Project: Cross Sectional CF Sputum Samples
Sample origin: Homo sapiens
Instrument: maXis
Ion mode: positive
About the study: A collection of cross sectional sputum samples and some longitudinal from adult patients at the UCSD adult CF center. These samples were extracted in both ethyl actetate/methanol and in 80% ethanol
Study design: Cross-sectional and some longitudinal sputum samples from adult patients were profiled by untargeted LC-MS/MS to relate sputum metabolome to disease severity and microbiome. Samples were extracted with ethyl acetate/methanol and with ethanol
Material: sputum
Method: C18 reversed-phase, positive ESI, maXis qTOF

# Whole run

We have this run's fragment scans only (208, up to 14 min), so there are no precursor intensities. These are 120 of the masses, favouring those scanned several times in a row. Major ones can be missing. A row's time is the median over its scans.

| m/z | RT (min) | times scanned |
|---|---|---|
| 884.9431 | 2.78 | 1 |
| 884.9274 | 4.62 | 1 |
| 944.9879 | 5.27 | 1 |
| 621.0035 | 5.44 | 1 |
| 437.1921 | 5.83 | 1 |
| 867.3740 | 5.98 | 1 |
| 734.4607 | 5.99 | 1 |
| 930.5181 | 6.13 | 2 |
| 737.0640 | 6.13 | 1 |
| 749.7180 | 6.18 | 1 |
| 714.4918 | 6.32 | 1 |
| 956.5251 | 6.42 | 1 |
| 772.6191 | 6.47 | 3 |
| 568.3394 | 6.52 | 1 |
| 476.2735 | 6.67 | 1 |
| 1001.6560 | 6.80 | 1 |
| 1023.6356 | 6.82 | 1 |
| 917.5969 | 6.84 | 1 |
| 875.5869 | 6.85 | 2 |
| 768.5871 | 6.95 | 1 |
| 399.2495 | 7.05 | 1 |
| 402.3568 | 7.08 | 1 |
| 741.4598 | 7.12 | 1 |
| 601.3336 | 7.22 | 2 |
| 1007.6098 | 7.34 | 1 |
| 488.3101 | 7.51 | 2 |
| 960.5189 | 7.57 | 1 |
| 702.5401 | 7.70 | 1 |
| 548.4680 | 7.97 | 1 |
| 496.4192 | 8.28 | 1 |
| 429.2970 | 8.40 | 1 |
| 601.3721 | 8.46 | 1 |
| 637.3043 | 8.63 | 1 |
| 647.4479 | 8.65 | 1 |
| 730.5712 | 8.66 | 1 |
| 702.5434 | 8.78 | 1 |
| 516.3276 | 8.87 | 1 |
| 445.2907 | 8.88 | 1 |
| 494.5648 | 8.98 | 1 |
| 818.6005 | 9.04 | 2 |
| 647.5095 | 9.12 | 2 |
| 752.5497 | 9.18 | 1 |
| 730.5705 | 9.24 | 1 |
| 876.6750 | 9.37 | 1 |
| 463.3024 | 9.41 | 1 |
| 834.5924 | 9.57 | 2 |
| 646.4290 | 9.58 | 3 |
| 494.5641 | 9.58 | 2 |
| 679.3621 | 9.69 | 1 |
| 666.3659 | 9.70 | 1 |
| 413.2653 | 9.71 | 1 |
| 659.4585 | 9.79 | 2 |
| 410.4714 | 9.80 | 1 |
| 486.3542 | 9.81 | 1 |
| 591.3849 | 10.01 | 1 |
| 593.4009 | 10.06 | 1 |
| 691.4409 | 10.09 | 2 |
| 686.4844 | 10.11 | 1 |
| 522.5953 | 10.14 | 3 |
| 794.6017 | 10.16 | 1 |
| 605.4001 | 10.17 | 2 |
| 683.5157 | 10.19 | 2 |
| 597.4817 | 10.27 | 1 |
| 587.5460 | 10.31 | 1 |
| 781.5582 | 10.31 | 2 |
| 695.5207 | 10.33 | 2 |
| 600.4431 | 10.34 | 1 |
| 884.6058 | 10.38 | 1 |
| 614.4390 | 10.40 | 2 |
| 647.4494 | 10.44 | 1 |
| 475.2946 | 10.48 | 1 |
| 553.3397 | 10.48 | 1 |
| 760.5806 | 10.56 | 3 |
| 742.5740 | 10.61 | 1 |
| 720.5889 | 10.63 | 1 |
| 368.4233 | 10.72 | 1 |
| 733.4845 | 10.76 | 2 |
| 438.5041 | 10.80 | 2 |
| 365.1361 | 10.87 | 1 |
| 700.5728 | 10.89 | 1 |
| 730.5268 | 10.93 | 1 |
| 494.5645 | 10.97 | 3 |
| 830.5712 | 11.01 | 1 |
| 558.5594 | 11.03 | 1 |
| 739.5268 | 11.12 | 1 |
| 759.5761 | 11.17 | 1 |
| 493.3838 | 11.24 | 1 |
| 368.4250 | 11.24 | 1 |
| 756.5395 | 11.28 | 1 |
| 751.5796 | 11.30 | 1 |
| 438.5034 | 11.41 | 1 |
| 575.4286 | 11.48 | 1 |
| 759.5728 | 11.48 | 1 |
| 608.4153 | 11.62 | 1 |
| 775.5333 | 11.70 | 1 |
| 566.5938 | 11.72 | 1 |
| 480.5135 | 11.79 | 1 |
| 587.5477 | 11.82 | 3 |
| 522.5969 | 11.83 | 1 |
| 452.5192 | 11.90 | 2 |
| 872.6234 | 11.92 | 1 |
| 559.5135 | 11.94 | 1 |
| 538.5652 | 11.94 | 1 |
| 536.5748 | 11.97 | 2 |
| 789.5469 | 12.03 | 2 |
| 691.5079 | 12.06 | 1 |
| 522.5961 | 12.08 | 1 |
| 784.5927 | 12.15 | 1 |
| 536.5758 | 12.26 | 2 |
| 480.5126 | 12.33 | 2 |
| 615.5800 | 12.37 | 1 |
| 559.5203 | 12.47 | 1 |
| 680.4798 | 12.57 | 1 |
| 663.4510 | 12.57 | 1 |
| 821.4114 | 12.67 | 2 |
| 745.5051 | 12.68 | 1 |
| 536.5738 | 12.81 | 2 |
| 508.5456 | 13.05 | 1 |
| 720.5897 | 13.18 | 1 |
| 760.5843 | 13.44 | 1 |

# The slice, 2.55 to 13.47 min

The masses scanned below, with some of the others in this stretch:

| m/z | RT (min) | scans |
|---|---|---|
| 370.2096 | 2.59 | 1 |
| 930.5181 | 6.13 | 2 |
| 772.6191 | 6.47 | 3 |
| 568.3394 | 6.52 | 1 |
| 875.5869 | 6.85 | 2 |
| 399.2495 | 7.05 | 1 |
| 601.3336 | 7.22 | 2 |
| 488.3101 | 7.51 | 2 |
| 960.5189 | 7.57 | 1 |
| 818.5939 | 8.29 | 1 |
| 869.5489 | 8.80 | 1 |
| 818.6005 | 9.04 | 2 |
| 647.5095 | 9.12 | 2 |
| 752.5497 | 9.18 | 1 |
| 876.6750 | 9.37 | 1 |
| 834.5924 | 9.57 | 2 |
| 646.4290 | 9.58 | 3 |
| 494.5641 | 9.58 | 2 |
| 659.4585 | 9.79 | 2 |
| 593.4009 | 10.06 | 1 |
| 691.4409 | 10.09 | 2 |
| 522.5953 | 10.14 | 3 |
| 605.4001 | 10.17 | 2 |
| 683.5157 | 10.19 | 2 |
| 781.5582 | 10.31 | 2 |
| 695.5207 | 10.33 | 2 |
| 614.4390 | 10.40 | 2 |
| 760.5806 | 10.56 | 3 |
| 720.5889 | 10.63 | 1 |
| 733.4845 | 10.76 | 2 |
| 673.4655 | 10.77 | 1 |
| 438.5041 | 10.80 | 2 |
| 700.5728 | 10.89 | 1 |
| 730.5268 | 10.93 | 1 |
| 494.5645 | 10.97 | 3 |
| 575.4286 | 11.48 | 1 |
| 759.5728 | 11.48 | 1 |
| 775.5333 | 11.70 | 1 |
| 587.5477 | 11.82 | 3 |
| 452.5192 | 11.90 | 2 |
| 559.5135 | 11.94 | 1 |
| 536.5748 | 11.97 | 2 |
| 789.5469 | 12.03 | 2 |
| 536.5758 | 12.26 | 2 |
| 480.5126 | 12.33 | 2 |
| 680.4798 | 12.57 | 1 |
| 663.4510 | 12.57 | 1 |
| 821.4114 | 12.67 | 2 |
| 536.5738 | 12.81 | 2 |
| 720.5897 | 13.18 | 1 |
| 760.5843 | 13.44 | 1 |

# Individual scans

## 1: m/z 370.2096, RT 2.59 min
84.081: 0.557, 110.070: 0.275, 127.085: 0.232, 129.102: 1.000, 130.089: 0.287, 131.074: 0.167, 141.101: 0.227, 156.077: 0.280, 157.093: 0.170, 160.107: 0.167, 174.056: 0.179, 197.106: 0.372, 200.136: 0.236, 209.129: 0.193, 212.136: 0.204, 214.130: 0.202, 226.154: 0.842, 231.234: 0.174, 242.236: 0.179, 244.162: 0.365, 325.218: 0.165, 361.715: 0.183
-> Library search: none. No confident formula. Low-mass fragments fit 84.081 C5H10N+.

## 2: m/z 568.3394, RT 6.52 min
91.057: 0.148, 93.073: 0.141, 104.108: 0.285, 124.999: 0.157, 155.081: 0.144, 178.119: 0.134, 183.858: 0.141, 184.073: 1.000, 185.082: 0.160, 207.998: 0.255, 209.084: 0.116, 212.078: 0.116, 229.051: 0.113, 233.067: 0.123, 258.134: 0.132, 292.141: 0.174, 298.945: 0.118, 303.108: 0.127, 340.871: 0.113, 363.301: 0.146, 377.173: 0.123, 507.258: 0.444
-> Level 3: LPC 22:6 | C30H50NO7P | [M+H]+. The chain is known only by its carbons and double bonds.
Assigned peaks:
- 104.108 C5H14NO+
- 124.999 C2H6O4P+
- 185.082 C9H13O4+
- 209.084 C14H11NO+•
- 229.051 C13H9O4+
- 363.301 C20H44O3P+
- 377.173 C17H30O7P+

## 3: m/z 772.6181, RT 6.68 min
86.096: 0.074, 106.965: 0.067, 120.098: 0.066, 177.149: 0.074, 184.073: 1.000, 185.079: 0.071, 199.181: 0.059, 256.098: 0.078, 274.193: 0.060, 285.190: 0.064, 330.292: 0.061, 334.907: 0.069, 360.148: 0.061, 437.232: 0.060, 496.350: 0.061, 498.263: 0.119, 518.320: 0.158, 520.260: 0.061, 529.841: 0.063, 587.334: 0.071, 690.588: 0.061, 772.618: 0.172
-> ether phosphatidylcholine; PC O-36:2; C44H86NO7P; [M+H]+. Only the total of carbons and double bonds is known.
Assigned peaks:
- 86.096 C5H12N+
- 177.149 C9H21O3+
- 518.320 C26H49NO7P+
- 772.618 precursor

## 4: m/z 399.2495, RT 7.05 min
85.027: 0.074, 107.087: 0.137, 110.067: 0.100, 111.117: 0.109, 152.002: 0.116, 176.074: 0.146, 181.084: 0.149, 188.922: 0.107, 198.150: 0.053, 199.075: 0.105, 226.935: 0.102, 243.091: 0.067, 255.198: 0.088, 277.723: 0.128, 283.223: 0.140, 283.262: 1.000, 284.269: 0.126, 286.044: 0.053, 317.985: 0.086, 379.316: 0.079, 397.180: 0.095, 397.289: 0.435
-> Tentative composition C18H40O7P+. Another ion of the same compound would help confirm this. Some main peaks are unassigned, so the spectrum may be mixed.

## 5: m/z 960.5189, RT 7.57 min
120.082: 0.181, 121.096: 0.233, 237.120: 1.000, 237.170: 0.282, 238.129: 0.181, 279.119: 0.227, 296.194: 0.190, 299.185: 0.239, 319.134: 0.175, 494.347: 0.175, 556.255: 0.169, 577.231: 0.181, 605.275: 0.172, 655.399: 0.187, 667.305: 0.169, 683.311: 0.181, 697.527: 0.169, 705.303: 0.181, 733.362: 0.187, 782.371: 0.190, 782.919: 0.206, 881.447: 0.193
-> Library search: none. No confident formula. Low-mass fragments fit 121.096 C4H13N2O2+, 120.082 C8H10N+.

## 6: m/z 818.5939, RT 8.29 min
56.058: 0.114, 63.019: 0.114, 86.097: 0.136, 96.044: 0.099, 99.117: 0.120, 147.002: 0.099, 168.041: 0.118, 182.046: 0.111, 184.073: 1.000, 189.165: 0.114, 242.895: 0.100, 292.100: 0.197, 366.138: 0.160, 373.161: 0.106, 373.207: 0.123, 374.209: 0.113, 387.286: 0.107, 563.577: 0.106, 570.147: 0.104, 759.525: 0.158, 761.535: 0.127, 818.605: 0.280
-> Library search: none. No confident formula. Neutral losses: C3H9N to 759.525. Low-mass fragments fit 99.117 C7H15+, 86.097 C5H12N+.

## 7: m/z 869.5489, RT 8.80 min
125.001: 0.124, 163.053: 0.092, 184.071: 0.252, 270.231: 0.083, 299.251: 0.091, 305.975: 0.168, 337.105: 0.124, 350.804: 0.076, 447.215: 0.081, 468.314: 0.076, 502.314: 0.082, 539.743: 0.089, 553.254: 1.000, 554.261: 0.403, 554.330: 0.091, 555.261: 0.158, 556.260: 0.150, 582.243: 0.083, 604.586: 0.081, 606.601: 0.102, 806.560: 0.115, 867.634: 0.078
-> Tentative composition C47H82O12P+. Another ion of the same compound would help confirm this.
Assigned peaks:
- 163.053 C13H7+
- 553.254 C28H42O9P+
- 554.261 C28H43O9P+•

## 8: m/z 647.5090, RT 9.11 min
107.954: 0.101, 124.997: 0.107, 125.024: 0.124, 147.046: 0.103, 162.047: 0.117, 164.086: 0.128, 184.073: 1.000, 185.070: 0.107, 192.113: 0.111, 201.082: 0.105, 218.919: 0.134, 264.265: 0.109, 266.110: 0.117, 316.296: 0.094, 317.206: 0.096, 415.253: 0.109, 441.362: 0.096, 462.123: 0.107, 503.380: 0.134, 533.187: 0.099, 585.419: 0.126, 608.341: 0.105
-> Fragments are those of a sphingomyelin. Mass fits SM 30:1;O2, C35H71N2O6P, as [M+H]+.
Assigned peaks:
- 125.024 C6H5O3+
- 185.070 C4H14N2O4P+
- 192.113 C12H16O2+•

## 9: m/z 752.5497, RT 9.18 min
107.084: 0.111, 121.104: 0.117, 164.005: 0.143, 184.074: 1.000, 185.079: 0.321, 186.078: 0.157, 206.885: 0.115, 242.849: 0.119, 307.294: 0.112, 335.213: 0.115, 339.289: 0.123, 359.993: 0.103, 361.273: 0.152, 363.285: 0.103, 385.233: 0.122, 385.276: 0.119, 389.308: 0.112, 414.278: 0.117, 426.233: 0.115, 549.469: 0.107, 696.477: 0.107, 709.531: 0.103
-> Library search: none. No confident formula. Neutral losses: C8H13NO5 to 549.469.

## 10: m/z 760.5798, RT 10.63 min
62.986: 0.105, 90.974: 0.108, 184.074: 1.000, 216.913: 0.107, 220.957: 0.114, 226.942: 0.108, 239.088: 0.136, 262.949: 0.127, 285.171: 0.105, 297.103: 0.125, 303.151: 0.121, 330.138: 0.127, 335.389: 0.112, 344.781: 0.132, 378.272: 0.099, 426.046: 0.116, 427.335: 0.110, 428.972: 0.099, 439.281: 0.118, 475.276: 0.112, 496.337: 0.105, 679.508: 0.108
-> phosphatidylcholine; PC 34:1; C42H82NO8P; [M+H]+. Sum composition; the individual chains are not resolved.
Assigned peaks:
- 285.171 C15H25O5+
- 427.335 C25H48O3P+
- 439.281 C21H44O7P+
- 496.337 C24H51NO7P+
- 679.508 C40H72O6P+

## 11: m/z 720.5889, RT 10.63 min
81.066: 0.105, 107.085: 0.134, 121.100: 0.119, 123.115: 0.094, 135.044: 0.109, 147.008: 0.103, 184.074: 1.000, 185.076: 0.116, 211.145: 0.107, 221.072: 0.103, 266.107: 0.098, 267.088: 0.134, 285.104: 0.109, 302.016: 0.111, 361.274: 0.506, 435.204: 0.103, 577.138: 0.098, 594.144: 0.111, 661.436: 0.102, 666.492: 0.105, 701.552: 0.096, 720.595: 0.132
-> Level 3: PC O-32:0 | C40H82NO7P | [M+H]+. Only the total of carbons and double bonds is known.
Assigned peaks:
- 107.085 C8H11+
- 121.100 C9H13+
- 135.044 C8H7O2+
- 211.145 C9H24O3P+
- 361.274 C23H37O3+
- 720.595 precursor

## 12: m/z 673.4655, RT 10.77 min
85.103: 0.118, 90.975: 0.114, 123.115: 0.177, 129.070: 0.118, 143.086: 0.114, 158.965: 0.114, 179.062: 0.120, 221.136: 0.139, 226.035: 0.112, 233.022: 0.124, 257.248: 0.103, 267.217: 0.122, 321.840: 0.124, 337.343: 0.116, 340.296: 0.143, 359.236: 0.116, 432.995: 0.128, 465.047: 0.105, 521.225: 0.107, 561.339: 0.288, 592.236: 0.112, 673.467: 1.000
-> Tentative composition C40H65O8+.

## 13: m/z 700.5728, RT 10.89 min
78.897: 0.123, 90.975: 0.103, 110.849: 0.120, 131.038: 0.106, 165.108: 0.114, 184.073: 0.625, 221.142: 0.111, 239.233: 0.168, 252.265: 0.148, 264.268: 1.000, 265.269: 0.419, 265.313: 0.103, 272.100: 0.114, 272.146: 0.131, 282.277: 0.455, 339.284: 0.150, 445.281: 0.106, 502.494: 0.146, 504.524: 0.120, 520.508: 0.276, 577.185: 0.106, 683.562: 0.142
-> HexCer 18:1;O2/16:0, C40H77NO8, [M+H]+; hexosylceramide by its class-specific fragments. Double-bond positions are not determined.
Assigned peaks:
- 221.142 C13H19NO2+•
- 264.268 C18H34N+
- 445.281 C23H41O8+
- 502.494 C34H64NO+
- 520.508 C34H66NO2+

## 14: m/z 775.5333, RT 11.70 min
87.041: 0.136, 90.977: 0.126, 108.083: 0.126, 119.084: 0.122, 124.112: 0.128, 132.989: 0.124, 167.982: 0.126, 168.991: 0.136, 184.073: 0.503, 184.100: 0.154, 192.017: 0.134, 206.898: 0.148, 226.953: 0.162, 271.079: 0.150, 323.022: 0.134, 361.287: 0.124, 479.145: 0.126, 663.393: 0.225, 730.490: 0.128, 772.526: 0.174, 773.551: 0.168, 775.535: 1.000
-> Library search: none. No confident formula. Low-mass fragments fit 124.112 C8H14N+.

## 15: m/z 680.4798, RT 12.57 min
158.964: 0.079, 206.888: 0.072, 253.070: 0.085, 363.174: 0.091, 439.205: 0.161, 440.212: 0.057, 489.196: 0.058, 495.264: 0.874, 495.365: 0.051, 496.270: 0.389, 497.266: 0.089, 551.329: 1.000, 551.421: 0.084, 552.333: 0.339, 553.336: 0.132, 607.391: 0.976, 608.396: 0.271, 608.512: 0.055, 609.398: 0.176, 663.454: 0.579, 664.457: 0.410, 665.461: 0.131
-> [M+NH4]+ of C42H63O4P, probably Tris(2,4-di-tert-butylphenyl)phosphate, CC(C)(C)c1ccc(OP(=O)(Oc2ccc(C(C)(C)C)cc2C(C)(C)C)Oc2ccc(C(C)(C)C)cc2C(C)(C)C)c(C(C)(C)C)c1. Class: Organic phosphoric acids and derivatives.
Assigned peaks:
- 439.205 C26H32O4P+
- 495.264 C30H40O4P+
- 551.329 C34H48O4P+
- 607.391 C38H56O4P+
- 609.398 C37H56NO4P+•
- 663.454 C42H64O4P+
- 664.457 C42H65O4P+•
Chance of each structure for C42H63O4P [M+NH4]+:
- Tris(2,4-di-tert-butylphenyl)phosphate, CC(C)(C)c1ccc(OP(=O)(Oc2ccc(C(C)(C)C)cc2C(C)(C)C)Oc2ccc(C(C)(C)C)cc2C(C)(C)C)c(C(C)(C)C)c1, p=73%
- not listed, p=27%

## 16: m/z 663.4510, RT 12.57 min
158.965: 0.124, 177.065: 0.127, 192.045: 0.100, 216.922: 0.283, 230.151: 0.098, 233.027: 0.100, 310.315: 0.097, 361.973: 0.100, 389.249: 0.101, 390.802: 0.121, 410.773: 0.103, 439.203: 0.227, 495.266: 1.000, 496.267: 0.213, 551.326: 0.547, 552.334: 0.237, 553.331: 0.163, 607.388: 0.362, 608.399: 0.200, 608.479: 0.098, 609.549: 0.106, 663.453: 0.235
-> Elutes with scan 15, and the two masses fit one molecule, C42H63O4P, as [M+NH4]+ there and [M+H]+ here. So this ion is probably C42H64O4P+.
Assigned peaks:
- 439.203 C26H32O4P+
- 495.266 C30H40O4P+
- 551.326 C34H48O4P+
- 552.334 C34H49O4P+•
- 607.388 C38H56O4P+
- 608.399 C38H57O4P+•
- 663.453 precursor
Chance of each structure for C42H63O4P [M+H]+:
- Tris(2,4-di-tert-butylphenyl)phosphate, CC(C)(C)c1ccc(OP(=O)(Oc2ccc(C(C)(C)C)cc2C(C)(C)C)Oc2ccc(C(C)(C)C)cc2C(C)(C)C)c(C(C)(C)C)c1, p=19%
- tris(2,6-ditert-butylphenyl) phosphate, CC(C)(C)c1cccc(C(C)(C)C)c1OP(=O)(Oc1c(C(C)(C)C)cccc1C(C)(C)C)Oc1c(C(C)(C)C)cccc1C(C)(C)C, p=5%
- not listed, p=76%

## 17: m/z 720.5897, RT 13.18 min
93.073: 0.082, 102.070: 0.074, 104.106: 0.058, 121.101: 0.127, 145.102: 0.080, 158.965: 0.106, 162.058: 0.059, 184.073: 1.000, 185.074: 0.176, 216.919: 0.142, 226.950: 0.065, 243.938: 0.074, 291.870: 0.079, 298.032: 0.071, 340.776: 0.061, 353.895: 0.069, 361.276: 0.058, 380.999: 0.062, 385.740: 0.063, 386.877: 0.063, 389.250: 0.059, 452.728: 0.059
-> Lipid: PC O-32:0 (C40H82NO7P, [M+H]+).
Assigned peaks:
- 121.101 C9H13+

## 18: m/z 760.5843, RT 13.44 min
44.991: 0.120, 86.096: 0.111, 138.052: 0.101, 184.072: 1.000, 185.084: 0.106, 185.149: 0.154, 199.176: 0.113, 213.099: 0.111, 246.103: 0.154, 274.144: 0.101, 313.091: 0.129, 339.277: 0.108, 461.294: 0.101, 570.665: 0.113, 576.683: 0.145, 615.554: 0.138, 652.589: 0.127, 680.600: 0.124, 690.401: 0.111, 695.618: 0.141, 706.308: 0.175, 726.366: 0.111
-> Lipid: PC 34:1 (C42H82NO8P, [M+H]+).
Assigned peaks:
- 86.096 C5H12N+
- 185.084 C12H11NO+•
- 213.099 C10H15NO4+•
- 274.144 C16H20NO3+
- 652.589 C40H78NO5+

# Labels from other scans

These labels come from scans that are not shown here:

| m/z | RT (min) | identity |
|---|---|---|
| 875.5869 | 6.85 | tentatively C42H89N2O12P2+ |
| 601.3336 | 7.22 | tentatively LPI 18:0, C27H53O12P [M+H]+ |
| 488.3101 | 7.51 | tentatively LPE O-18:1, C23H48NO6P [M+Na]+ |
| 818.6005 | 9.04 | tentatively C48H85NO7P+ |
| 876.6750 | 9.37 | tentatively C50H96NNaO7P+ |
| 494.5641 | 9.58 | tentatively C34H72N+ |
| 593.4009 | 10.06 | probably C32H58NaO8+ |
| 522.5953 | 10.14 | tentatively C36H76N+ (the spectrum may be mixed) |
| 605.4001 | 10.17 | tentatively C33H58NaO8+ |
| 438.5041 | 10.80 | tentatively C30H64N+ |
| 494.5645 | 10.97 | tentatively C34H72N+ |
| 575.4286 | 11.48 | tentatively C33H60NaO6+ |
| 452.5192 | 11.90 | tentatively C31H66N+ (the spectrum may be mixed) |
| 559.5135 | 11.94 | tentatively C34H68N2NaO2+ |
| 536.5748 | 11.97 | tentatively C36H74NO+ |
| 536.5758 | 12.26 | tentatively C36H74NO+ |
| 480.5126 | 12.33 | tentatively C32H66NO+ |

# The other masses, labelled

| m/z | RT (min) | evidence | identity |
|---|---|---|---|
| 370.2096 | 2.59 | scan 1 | unknown |
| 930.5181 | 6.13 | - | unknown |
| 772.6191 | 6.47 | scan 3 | PC O-36:2, C44H86NO7P [M+H]+ |
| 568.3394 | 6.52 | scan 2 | LPC 22:6, C30H50NO7P [M+H]+ |
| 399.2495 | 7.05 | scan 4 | tentatively C18H40O7P+ (the spectrum may be mixed) |
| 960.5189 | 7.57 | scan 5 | unknown |
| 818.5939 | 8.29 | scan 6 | unknown |
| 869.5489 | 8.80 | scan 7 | tentatively C47H82O12P+ |
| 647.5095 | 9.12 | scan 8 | SM 30:1;O2, C35H71N2O6P [M+H]+ |
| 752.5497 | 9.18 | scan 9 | unknown |
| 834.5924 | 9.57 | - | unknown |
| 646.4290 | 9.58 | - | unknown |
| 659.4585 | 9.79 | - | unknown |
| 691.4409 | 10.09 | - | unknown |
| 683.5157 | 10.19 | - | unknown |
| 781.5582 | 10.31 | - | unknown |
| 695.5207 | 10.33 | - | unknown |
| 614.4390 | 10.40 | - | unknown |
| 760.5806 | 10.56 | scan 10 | PC 34:1, C42H82NO8P [M+H]+ |
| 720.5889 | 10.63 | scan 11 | PC O-32:0, C40H82NO7P [M+H]+ |
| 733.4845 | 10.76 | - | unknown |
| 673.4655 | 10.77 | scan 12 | tentatively C40H65O8+ |
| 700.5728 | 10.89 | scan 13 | HexCer 18:1;O2/16:0, C40H77NO8 [M+H]+ |
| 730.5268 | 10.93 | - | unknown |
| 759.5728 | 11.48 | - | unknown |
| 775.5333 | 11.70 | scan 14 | unknown |
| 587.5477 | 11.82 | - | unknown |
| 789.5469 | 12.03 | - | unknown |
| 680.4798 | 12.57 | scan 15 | likely Tris(2,4-di-tert-butylphenyl)phosphate, C42H63O4P [M+NH4]+, usually a lab contaminant |
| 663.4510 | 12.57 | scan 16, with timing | probably [M+H]+ of the molecule that gives 680.4798 (likely Tris(2,4-di-tert-butylphenyl)phosphate), usually a lab contaminant |
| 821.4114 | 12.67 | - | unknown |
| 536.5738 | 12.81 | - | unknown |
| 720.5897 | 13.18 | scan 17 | PC O-32:0, C40H82NO7P [M+H]+ |
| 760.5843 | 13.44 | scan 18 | PC 34:1, C42H82NO8P [M+H]+ |

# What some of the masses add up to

- At 12.57 min, 2 masses probably come from one molecule, likely Tris(2,4-di-tert-butylphenyl)phosphate (C42H63O4P), usually a lab contaminant: 680.4798 [M+NH4]+ and 663.4510 [M+H]+.